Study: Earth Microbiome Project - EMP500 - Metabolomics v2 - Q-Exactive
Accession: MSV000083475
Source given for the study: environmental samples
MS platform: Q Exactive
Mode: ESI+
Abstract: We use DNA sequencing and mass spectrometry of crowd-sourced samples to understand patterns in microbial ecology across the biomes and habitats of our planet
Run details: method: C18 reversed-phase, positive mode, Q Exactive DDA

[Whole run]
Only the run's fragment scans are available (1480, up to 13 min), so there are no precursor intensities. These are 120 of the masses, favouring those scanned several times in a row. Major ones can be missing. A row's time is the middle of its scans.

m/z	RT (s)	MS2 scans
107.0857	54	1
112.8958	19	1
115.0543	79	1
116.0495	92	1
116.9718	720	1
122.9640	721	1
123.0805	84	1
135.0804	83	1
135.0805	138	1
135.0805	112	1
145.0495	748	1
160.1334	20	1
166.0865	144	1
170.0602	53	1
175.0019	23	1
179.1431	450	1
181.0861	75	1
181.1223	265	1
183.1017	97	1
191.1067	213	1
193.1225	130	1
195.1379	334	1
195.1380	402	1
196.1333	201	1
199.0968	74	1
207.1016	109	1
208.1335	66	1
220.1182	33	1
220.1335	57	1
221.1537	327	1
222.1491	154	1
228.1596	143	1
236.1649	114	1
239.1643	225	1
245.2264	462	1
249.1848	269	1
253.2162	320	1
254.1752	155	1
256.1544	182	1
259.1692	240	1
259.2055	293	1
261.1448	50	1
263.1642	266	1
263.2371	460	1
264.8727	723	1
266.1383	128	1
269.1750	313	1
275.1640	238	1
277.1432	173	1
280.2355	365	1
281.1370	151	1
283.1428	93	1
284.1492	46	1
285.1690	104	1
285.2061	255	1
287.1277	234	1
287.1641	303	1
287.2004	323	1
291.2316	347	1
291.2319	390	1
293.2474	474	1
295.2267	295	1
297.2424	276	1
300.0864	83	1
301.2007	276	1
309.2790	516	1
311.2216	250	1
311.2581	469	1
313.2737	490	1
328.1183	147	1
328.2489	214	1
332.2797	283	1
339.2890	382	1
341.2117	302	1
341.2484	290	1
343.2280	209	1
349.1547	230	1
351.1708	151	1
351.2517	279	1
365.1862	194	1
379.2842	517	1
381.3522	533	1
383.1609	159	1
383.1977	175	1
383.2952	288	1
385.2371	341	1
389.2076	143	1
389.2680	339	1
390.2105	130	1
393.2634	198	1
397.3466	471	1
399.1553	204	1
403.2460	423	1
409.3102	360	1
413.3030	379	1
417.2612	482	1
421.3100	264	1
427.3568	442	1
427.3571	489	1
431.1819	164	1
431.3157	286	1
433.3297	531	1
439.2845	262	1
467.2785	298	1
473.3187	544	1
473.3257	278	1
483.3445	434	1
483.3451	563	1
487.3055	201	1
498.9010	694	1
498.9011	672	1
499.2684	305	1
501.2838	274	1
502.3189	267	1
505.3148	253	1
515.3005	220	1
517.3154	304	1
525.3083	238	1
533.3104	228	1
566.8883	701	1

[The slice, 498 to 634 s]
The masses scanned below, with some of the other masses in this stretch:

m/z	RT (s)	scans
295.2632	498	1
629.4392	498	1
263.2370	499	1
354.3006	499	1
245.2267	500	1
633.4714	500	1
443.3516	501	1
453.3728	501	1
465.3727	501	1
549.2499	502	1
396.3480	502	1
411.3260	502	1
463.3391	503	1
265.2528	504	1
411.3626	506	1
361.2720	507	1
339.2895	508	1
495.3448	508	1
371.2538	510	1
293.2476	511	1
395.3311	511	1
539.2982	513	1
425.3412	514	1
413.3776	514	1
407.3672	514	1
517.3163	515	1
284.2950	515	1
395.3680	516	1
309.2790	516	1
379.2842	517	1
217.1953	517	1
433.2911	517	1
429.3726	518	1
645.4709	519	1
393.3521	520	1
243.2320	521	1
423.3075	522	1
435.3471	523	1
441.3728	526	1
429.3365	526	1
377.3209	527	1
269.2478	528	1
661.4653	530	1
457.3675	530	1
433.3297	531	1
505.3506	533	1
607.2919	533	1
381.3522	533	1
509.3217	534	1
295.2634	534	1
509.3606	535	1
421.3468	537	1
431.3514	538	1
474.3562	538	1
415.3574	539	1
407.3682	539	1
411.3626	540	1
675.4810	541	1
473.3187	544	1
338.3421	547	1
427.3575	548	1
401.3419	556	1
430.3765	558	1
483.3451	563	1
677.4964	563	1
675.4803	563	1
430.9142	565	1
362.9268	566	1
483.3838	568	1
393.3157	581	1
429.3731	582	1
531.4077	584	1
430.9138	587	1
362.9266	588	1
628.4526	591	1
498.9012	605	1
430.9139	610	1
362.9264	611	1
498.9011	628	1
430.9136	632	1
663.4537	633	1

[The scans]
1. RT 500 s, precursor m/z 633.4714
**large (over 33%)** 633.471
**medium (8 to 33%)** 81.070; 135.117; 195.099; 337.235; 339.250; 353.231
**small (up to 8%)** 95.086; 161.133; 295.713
Tentative composition C36H66NaO7+. The call may need more than this one scan.

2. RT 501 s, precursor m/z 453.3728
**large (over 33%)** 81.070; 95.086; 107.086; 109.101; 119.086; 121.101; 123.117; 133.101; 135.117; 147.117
Composition C31H49O2+; not identified further. This scan alone may not settle the call.

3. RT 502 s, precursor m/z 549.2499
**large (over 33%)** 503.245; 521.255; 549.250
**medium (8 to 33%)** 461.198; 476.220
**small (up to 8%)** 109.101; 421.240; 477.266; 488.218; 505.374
Mass differences fit CO to 521.255, CH2O2 to 503.245. C33H33N4O4+; most likely C33H32N4O4 as [M+H]+. No structure assigned. Class: Tetrapyrroles and derivatives. This scan alone may not settle the call.
Possible structures for C33H32N4O4 [M+H]+ (probability):
- C=Cc1c(C)c2cc3nc4c5c6nc(cc7[nH]c(cc1[nH]2)c(C)c7CC)C(C)=C6C(=O)OC5(O)C(=O)CCC4C3C (0.29)
- C=CC1=C(C)c2cc3[nH]c(c4c5[nH]c(cc6nc(cc1n2)C(C)=C6CC)c(C)c5C(=O)OC4=O)C(CCC=O)C3C (in silico) (0.03)
- none of these (0.68)

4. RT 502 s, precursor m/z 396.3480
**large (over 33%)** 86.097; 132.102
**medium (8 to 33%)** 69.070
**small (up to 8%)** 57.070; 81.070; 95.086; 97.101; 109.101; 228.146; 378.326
Fragments: 132.102 C6H14NO2+, 86.097 C5H12N+, 81.070 C6H9+, 69.070 C5H9+. C24H46NO3+; most likely C24H45NO3 as [M+H]+. No structure assigned. Class: Carboxylic acids and derivatives.

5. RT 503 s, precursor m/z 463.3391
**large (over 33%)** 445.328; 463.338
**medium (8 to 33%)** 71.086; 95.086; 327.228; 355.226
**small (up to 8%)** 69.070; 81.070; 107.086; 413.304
Mass differences fit H2O to 445.328. Small ions: 107.086 C8H11+, 95.086 C7H11+, 81.070 C6H9+, 71.086 C5H11+, 69.070 C5H9+. Ranked ion formulas (unconfirmed): C26H48NaO5+, score 0.21; C23H47N2O7+, score 0.17.

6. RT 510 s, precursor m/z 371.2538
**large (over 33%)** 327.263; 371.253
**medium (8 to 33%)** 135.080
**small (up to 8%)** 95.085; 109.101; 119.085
Mass differences fit CO2 to 327.263. Ranked ion formulas (unconfirmed): C19H35N2O5+, score 0.85. If right, neutral C19H34N2O5, [M+H]+. Assuming C19H35N2O5+: assigned ions: 327.263 C18H35N2O3+, 109.101 C8H13+.

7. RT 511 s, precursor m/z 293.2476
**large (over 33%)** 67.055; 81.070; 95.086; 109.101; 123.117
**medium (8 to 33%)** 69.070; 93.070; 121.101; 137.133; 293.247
Peaks explained: 95.086 C7H11+, 81.070 C6H9+, 67.055 C5H7+. A weak lead: FA 18:3 methyl ester, C19H32O2, [M+H]+.

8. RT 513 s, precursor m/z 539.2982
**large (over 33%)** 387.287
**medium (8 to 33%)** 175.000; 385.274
Tentative composition C30H44NaO7+. This ion alone may not settle the call.

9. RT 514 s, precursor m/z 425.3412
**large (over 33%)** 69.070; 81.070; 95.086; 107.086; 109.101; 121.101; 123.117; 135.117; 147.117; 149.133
Assigned ions: 149.133 C11H17+, 109.101 C8H13+, 107.086 C8H11+, 95.086 C7H11+, 81.070 C6H9+, 69.070 C5H9+. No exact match. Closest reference: Beta-Boswellic acid, CC1CCC2(C)CCC3(C)C(=CCC4C5(C)CCC(O)C(C)(C(=O)O)C5CCC43C)C2C1C ([M+H-H2O]+ 439.3571), shifted by -14.0157 (-CH2). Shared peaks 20, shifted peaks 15. Ion formula C29H45O2+. The link is tentative.

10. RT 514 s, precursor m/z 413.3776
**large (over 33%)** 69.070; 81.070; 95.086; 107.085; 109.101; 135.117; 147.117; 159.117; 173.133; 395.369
Small ions: 109.101 C8H13+, 107.085 C8H11+, 95.086 C7H11+, 81.070 C6H9+, 69.070 C5H9+.

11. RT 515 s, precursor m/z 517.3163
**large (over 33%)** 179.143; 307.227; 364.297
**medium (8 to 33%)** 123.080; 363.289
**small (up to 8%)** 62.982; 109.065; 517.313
Assigned ions: 307.227 C19H31O3+, 179.143 C12H19O+. Tentative composition C30H45O7+.

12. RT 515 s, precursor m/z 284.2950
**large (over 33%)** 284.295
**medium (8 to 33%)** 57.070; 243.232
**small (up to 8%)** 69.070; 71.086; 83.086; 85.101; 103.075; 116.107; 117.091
Fragments: 71.086 C5H11+, 57.070 C4H9+. Tentative composition C18H38NO+.

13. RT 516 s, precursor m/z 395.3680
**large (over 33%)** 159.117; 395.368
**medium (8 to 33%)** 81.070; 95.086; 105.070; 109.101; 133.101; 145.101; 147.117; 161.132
Peaks explained: 109.101 C8H13+, 105.070 C8H9+, 95.086 C7H11+, 81.070 C6H9+. C29H47+; most likely C29H50O2 as [M+H-2H2O]+. No structure assigned. Class: Steroids and steroid derivatives.

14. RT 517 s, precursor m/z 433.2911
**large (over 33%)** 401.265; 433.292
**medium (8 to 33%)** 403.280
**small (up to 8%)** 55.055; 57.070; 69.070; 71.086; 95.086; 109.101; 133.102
Mass differences fit CH2O to 403.280, CH4O to 401.265. Ranked ion formulas (unconfirmed): C21H41N2O7+, score 0.73. If right, neutral C21H40N2O7, [M+H]+. Assuming C21H41N2O7+: fragment formulas: 403.280 C20H39N2O6+, 401.265 C20H37N2O6+, 109.101 C8H13+, 95.086 C7H11+, 71.086 C5H11+, 69.070 C5H9+.

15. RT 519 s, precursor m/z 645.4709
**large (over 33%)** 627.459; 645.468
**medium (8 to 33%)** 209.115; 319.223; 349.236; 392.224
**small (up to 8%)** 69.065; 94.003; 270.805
Mass differences fit H2O to 627.459. C37H66NaO7+; most likely C37H66O7 as [M+Na]+. No structure assigned. This scan alone may not settle the call.

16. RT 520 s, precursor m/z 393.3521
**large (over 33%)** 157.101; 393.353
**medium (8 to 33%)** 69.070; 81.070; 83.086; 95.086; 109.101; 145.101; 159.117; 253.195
Composition C29H45+; not identified further. This ion alone may not settle the call.

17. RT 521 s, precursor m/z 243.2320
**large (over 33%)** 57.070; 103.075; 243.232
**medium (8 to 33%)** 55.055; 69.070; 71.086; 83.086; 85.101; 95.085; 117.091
Peaks explained: 103.075 C5H11O2+, 71.086 C5H11+, 57.070 C4H9+. C15H31O2+; most likely C15H30O2 as [M+H]+. No structure assigned. Class: Fatty Acyls.
Possible structures for C15H30O2 [M+H]+ (probability):
- Pentadecanoic acid, CCCCCCCCCCCCCCC(=O)O (0.12)
- Methyl tetradecanoate, CCCCCCCCCCCCCC(=O)OC (0.04)
- none of these (0.84)

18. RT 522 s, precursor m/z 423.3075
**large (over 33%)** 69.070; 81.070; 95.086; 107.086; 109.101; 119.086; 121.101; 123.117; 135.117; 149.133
Small ions: 109.101 C8H13+, 107.086 C8H11+, 95.086 C7H11+, 81.070 C6H9+, 69.070 C5H9+.

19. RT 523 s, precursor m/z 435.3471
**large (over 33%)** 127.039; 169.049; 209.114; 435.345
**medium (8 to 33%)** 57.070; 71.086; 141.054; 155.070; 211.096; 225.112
Assigned product ions: 169.049 C8H9O4+, 127.039 C6H7O3+, 71.086 C5H11+. C27H47O4+; most likely C27H46O4 as [M+H]+. No structure assigned.
Possible structures for C27H46O4 [M+H]+ (probability):
- 2-hydroxy-3-icosyl-5-methoxycyclohexa-2,5-diene-1,4-dione, CCCCCCCCCCCCCCCCCCCCC1=C(O)C(=O)C=C(OC)C1=O (0.08)
- CCCCCCCCCCCCCCCCCCCCC1=C(O)C(=O)C(C)=C(O)C1=O (in silico) (0.05)
- none of these (0.87)

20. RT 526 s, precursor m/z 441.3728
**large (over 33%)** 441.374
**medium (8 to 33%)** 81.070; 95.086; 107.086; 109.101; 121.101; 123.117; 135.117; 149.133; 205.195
Assigned product ions: 149.133 C11H17+, 109.101 C8H13+, 95.086 C7H11+. C30H49O2+; most likely C30H48O2 as [M+H]+. No structure assigned. Class: Prenol lipids.
Possible structures for C30H48O2 [M+H]+ (probability):
- 11-oxo-beta-amyrin, CC1(C)CCC2(C)CCC3(C)C(=CC(=O)C4C5(C)CCC(O)C(C)(C)C5CCC43C)C2C1 (0.28)
- 11-oxo-alpha-amyrin, CC1CCC2(C)CCC3(C)C(=CC(=O)C4C5(C)CCC(O)C(C)(C)C5CCC43C)C2C1C (0.17)
- none of these (0.55)

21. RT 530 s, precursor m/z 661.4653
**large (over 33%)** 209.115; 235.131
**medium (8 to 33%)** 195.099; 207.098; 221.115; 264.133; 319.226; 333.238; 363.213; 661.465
Ranked ion formulas (unconfirmed): C37H66NaO8+, score 0.33.

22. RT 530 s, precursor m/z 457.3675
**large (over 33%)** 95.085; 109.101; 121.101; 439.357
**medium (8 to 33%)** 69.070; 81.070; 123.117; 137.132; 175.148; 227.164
Assigned ions: 439.357 C30H47O2+, 95.085 C7H11+. C30H49O3+; most likely C30H48O3 as [M+H]+. No structure assigned.

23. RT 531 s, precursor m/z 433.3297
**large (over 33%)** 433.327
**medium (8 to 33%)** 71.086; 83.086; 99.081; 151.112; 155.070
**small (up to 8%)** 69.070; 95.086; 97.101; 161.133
Tentative composition C25H46NaO4+. This ion alone may not settle the call.

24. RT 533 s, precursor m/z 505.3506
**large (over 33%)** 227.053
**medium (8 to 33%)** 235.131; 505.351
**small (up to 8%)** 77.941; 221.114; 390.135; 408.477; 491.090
C28H50NaO6+; most likely C28H50O6 as [M+Na]+. No structure assigned. This ion alone may not settle the call.

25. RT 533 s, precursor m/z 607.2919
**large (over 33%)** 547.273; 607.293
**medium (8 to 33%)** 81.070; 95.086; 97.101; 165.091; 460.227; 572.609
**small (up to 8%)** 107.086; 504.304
Small ions: 165.091 C10H13O2+, 107.086 C8H11+, 97.101 C7H13+, 95.086 C7H11+, 81.070 C6H9+.

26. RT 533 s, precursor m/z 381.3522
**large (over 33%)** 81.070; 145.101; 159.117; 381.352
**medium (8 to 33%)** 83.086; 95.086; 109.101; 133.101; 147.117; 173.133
Assigned product ions: 109.101 C8H13+, 95.086 C7H11+, 81.070 C6H9+. C28H45+; most likely C28H48O2 as [M+H-2H2O]+. No structure assigned. Class: Steroids and steroid derivatives.

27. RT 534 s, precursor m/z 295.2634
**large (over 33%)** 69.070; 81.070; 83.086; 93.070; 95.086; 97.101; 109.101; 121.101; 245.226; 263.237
Mass differences fit CH4O to 263.237. A weak lead: FA 18:1;O methyl ester, C19H36O3, [M+H-H2O]+.

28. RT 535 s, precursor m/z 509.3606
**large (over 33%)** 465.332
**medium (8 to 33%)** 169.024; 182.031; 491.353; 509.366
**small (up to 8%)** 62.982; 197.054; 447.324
Tentative composition C33H49O4+. This scan alone may not settle the call.

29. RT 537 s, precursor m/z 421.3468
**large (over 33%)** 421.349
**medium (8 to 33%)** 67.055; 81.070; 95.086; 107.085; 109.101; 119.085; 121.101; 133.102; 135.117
Fragment formulas: 109.101 C8H13+, 107.085 C8H11+, 95.086 C7H11+, 81.070 C6H9+. Composition C30H45O+; not identified further.
Possible structures for C30H48O3 [M+H-2H2O]+ (probability):
- Trametenolic acid, CC(C)=CCCC(C(=O)O)C1CCC2(C)C3=C(CCC12C)C1(C)CCC(O)C(C)(C)C1CC3 (0.26)
- none of these (0.74)

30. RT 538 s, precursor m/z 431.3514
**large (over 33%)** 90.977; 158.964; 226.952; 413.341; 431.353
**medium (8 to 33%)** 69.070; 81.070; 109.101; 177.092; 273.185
Mass differences fit H2O to 413.341. Composition C28H47O3+; not identified further. This scan alone may not settle the call.

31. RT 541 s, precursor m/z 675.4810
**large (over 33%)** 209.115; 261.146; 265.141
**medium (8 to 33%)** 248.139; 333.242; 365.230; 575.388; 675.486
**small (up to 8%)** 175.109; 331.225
Tentative composition C38H68NaO8+.

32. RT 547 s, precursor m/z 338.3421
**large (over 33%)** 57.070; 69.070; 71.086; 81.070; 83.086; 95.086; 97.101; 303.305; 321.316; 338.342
Mass differences fit NH3 to 321.316, H2O + NH3 to 303.305. Fragment formulas: 97.101 C7H13+, 95.086 C7H11+, 83.086 C6H11+, 81.070 C6H9+, 69.070 C5H9+, 57.070 C4H9+. C22H44NO+; most likely C22H43NO as [M+H]+. No structure assigned. Class: Fatty Acyls.

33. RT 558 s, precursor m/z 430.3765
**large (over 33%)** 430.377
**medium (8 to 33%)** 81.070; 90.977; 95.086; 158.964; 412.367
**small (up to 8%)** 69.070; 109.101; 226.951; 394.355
Mass differences fit H2O to 412.367, 2 H2O to 394.355. C29H49O2+; most likely C29H48O2 as [M+H]+. No structure assigned. The selected precursor is its M+1 isotope peak.

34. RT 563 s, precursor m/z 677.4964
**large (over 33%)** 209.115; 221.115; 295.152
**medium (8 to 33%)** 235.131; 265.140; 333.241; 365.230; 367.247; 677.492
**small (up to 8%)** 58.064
Tentatively CCCCCCCCCCCCCCCCCCc1ccc(OCCOCCOCCOCCOCCOCCOCCO)cc1 or a related isomer (C38H70O8, [M+Na]+). This ion alone may not settle the call.

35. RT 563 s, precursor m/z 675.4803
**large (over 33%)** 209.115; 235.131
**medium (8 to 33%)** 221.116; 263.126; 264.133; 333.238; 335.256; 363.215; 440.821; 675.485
Tentative composition C38H68NaO8+. This ion alone may not settle the call.

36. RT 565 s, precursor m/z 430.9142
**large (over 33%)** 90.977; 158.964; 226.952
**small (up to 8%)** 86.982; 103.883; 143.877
Reads as salt cluster ion.

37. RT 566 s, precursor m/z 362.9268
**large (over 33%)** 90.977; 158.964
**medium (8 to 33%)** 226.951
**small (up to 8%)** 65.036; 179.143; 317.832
Reads as salt cluster ion.

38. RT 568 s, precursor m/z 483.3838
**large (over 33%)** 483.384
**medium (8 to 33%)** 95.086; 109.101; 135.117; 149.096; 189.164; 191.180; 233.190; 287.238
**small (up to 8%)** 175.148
Composition C32H51O3+; not identified further. This scan alone may not settle the call.

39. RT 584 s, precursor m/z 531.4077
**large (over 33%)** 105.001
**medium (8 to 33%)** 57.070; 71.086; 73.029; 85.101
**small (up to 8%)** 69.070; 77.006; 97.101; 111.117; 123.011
Assigned product ions: 105.001 C3H5O2S+, 85.101 C6H13+, 73.029 C3H5O2+, 71.086 C5H11+, 69.070 C5H9+, 57.070 C4H9+. [M+H]+ of C30H58O5S; probably CCCCCCCCCCCCOC(=O)CCSCCC(=O)OCCCCCCC(O)CCCCC or a near isomer. Class: Carboxylic acids and derivatives.

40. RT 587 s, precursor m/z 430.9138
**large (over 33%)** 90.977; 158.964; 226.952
Reads as salt cluster ion.

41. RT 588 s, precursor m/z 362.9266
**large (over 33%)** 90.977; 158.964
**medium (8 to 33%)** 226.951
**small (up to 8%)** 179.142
Reads as salt cluster ion.

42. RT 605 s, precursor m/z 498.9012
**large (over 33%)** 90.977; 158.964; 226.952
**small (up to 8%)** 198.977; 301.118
Reads as salt cluster ion.

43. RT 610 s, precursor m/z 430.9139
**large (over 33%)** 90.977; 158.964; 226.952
Reads as salt cluster ion.

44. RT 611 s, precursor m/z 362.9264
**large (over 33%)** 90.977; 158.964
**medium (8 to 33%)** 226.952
Reads as salt cluster ion.

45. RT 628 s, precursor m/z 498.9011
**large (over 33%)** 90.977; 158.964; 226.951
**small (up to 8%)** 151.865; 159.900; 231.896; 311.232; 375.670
Reads as salt cluster ion.

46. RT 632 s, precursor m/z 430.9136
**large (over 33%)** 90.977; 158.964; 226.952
Reads as salt cluster ion.

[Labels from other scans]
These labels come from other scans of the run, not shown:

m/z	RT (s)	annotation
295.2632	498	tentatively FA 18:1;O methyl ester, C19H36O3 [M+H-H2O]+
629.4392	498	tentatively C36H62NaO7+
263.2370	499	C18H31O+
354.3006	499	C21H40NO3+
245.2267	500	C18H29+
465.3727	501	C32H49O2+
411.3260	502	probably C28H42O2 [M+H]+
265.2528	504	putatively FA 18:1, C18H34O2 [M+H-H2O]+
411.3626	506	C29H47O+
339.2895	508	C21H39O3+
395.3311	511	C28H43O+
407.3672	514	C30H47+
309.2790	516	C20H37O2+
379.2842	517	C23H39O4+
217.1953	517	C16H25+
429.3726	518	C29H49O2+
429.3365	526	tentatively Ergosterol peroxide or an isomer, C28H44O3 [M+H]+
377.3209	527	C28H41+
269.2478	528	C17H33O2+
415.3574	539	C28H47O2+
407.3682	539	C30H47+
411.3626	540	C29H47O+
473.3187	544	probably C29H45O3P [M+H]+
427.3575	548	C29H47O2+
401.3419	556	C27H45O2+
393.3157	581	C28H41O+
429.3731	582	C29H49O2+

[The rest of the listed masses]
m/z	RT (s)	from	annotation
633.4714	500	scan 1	tentatively C36H66NaO7+
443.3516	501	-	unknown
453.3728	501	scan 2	probably C31H49O2+
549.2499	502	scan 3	probably C33H32N4O4 [M+H]+
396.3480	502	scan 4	probably C24H45NO3 [M+H]+
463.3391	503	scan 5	unknown
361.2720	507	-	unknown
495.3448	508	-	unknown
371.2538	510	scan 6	unknown
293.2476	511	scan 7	tentatively FA 18:3 methyl ester, C19H32O2 [M+H]+
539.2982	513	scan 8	tentatively C30H44NaO7+
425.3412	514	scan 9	C29H45O2+
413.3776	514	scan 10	unknown
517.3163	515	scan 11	tentatively C30H45O7+
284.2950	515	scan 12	tentatively C18H38NO+
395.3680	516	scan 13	probably C29H50O2 [M+H-2H2O]+
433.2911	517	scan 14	unknown
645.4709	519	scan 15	probably C37H66O7 [M+Na]+
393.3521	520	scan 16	probably C29H45+
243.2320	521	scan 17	probably C15H30O2 [M+H]+
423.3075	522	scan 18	unknown
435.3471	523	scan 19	probably C27H46O4 [M+H]+
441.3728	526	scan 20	probably C30H48O2 [M+H]+
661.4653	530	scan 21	unknown
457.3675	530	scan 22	probably C30H48O3 [M+H]+
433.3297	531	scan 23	tentatively C25H46NaO4+
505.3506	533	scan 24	probably C28H50O6 [M+Na]+
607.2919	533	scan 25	unknown
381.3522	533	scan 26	probably C28H48O2 [M+H-2H2O]+
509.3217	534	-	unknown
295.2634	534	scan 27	tentatively FA 18:1;O methyl ester, C19H36O3 [M+H-H2O]+
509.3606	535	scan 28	tentatively C33H49O4+
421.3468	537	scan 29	C30H45O+
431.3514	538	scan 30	probably C28H47O3+
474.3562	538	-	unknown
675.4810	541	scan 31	tentatively C38H68NaO8+
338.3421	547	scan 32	probably C22H43NO [M+H]+
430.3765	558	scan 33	perhaps an isotope peak of C29H49O2+
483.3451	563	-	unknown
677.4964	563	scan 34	tentatively CCCCCCCCCCCCCCCCCCc1ccc(OCCOCCOCCOCCOCCOCCOCCO)cc1 or an isomer, C38H70O8 [M+Na]+, usually a lab contaminant
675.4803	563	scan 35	tentatively C38H68NaO8+
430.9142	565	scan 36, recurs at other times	probably a salt cluster ion (perhaps background, or a peak's tail)
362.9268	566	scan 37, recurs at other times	probably a salt cluster ion (perhaps background, or a peak's tail)
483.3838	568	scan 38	probably C32H51O3+
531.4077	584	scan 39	likely CCCCCCCCCCCCOC(=O)CCSCCC(=O)OCCCCCCC(O)CCCCC or an isomer, C30H58O5S [M+H]+, usually a lab contaminant
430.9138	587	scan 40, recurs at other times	probably a salt cluster ion (perhaps background, or a peak's tail)
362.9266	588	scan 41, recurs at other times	probably a salt cluster ion (perhaps background, or a peak's tail)
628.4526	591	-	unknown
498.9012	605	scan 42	probably a salt cluster ion
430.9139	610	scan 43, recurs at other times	probably a salt cluster ion (perhaps background, or a peak's tail)
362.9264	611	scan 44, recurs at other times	probably a salt cluster ion (perhaps background, or a peak's tail)
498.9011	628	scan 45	probably a salt cluster ion
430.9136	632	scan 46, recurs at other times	probably a salt cluster ion (perhaps background, or a peak's tail)
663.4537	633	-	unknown